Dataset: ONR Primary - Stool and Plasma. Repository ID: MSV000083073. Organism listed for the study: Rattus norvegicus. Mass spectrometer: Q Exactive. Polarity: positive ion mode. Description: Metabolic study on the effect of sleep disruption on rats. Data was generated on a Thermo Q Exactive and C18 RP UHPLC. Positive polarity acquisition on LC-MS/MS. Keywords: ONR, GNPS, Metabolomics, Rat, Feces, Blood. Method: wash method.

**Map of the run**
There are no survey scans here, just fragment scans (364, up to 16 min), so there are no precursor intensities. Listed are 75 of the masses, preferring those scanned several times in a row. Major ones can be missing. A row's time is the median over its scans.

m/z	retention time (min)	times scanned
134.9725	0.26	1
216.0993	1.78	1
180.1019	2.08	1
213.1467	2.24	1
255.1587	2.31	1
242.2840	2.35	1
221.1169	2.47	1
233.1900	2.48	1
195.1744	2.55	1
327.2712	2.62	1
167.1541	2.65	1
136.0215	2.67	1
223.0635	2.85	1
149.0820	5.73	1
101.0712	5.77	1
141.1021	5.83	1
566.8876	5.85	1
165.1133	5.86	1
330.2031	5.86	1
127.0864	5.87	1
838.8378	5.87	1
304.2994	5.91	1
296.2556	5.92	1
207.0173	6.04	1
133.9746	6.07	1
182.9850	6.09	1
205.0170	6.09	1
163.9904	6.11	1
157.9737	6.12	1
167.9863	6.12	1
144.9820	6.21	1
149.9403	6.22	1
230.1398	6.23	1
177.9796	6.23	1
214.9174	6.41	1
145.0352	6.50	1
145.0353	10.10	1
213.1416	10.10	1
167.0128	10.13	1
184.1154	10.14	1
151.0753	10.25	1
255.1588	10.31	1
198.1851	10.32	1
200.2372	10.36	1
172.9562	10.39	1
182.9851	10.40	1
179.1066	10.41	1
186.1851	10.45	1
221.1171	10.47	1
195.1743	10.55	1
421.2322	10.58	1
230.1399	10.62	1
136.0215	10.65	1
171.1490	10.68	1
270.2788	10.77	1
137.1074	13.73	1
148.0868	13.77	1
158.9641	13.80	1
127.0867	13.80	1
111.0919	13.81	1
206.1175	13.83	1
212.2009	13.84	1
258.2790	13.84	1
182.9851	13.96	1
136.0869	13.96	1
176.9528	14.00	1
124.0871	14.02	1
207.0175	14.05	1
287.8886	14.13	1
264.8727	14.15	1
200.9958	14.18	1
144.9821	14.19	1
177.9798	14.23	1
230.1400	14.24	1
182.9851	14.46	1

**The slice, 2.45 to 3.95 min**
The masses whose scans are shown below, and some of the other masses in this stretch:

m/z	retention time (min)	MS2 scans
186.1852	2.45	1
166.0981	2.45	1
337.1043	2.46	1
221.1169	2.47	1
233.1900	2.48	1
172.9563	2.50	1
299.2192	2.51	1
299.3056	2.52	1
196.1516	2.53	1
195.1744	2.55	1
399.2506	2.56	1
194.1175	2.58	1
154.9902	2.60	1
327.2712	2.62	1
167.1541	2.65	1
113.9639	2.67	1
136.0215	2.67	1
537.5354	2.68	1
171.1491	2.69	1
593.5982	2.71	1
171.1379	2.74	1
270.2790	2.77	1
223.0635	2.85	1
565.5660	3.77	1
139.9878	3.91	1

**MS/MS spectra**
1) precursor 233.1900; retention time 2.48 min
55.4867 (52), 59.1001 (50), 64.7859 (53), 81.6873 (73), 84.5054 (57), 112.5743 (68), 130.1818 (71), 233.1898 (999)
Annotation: Tentative composition C16H25O+. A better scan would help confirm this.

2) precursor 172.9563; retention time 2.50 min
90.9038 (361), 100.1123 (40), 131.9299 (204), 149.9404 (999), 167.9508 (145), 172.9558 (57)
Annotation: Likely inorganic or metal-containing ion. Estimated probability 0.80.

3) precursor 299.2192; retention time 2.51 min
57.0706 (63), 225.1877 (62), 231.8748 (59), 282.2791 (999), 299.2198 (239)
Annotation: Tentative composition C15H32NaO4+. Another ion of the same compound would help confirm this. Much of the strong signal is not assigned to this ion.

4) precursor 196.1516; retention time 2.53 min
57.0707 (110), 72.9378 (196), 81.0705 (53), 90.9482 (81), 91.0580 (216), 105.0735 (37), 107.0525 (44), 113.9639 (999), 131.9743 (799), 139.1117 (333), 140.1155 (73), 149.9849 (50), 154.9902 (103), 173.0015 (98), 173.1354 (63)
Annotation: No confident match or formula.

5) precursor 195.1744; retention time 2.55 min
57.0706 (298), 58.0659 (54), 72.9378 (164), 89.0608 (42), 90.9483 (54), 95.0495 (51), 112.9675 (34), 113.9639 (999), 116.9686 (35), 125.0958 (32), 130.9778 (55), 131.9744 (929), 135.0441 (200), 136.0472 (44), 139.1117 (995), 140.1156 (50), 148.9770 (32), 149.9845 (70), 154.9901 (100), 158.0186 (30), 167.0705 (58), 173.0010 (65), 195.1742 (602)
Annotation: Mass differences fit C4H8 to 139.1117. Ion formula C13H23O+; adduct and structure open. A better scan would help confirm this. Much of the strong signal is not assigned to this ion.

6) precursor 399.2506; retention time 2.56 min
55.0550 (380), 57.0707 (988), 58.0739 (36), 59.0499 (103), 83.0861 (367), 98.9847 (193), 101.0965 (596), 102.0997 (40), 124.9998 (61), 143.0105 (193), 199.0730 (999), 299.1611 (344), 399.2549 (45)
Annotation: [M+H]+ of C18H39O7P; best candidate, uncertain: Tri(butoxyethyl)phosphate, CCCCOCCOP(=O)(OCCOCCCC)OCCOCCCC. Estimated probability 0.57.
Chance of each structure for C18H39O7P [M+H]+: Tri(butoxyethyl)phosphate, CCCCOCCOP(=O)(OCCOCCCC)OCCOCCCC (0.57); something else (0.43)

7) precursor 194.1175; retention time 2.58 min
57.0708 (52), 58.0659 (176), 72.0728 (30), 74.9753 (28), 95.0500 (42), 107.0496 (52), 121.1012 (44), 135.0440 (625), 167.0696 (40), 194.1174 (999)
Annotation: Mass differences fit C3H9N to 135.0440. [M]+ of C11H16NO2; a weak lead is (4-carboxyphenyl)methyl-trimethylazanium, C[N+](C)(C)Cc1ccc(C(=O)O)cc1 or something close to it. Estimated probability 0.52.
Chance of each structure for C11H16NO2 [M]+: (4-carboxyphenyl)methyl-trimethylazanium, C[N+](C)(C)Cc1ccc(C(=O)O)cc1 (0.34); (3-carboxyphenyl)methyl-trimethylazanium, C[N+](C)(C)Cc1cccc(C(=O)O)c1 (0.06); something else (0.60)

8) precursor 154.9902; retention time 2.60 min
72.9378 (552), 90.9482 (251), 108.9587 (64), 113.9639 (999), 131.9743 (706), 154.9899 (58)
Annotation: Likely inorganic or metal-containing ion. Estimated probability 0.80.

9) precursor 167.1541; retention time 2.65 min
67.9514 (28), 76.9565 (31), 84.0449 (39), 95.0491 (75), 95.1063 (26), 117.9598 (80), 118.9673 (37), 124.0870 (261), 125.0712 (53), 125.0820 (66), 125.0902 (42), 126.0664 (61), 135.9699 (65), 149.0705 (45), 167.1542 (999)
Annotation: No confident match or formula.

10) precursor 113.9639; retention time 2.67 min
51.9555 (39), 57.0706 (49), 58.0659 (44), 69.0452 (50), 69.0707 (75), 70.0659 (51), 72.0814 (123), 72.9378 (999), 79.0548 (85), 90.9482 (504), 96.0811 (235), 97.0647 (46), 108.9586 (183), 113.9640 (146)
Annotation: Probably not a sample metabolite as such: iron adduct ion, FeC2H4NO+. A better scan would help confirm this. Estimated probability 0.95.

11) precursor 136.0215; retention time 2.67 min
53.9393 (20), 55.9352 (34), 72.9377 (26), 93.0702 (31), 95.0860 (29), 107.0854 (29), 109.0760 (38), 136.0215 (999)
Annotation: Tentative composition C7H6NS+. A better scan would help confirm this.

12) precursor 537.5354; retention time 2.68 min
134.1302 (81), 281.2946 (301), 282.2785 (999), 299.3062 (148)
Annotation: [M+H]+ of C34H68N2O2; a weak lead is N-[2-(hexadecanoylamino)ethyl]hexadecanamide, CCCCCCCCCCCCCCCC(=O)NCCNC(=O)CCCCCCCCCCCCCCC or something close to it. Estimated probability 0.51.
Chance of each structure for C34H68N2O2 [M+H]+: N-[2-(hexadecanoylamino)ethyl]hexadecanamide, CCCCCCCCCCCCCCCC(=O)NCCNC(=O)CCCCCCCCCCCCCCC (0.42); 2-hexyl-N-[2-(2-hexyldecanoylamino)ethyl]decanamide, CCCCCCCCC(CCCCCC)C(=O)NCCNC(=O)C(CCCCCC)CCCCCCCC (0.04); something else (0.54)

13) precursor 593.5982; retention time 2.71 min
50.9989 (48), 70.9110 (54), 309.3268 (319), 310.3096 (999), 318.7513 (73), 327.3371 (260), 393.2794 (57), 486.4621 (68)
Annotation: Ion formula C38H77N2O2+; adduct and structure open.

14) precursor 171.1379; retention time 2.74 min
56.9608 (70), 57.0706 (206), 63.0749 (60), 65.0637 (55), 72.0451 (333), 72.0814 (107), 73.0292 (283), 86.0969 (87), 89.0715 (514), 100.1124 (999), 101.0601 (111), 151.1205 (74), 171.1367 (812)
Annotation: Unassigned.

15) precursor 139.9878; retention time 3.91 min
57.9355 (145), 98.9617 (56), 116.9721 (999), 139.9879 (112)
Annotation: Likely inorganic or metal-containing ion. Estimated probability 0.80.

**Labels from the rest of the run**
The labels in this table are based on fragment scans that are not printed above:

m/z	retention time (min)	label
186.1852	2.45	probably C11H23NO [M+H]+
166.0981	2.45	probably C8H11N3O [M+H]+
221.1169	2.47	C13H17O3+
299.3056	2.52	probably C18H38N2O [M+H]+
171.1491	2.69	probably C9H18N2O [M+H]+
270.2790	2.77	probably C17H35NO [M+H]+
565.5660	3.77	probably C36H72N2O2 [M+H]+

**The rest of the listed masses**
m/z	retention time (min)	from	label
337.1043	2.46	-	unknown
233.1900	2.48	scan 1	tentatively C16H25O+
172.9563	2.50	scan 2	probably an inorganic or metal-containing ion
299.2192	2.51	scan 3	tentatively C15H32NaO4+ (the spectrum may be mixed)
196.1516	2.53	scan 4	unknown
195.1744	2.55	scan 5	probably C13H23O+ (the spectrum may be mixed)
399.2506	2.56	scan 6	tentatively Tri(butoxyethyl)phosphate, C18H39O7P [M+H]+, usually a lab contaminant
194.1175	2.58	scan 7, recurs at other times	tentatively (4-carboxyphenyl)methyl-trimethylazanium or an isomer, C11H16NO2 [M]+, usually a lab contaminant (perhaps background, or a peak's tail)
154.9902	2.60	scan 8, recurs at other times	probably an inorganic or metal-containing ion (perhaps background, or a peak's tail)
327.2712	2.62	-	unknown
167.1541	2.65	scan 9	unknown
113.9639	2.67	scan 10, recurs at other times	probably an iron adduct ion (perhaps background, or a peak's tail)
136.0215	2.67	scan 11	tentatively C7H6NS+
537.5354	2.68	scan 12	tentatively N-[2-(hexadecanoylamino)ethyl]hexadecanamide or an isomer, C34H68N2O2 [M+H]+, usually a lab contaminant
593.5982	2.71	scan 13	probably C38H77N2O2+
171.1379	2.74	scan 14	unknown
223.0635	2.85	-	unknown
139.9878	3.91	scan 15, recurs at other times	probably an inorganic or metal-containing ion (perhaps background, or a peak's tail)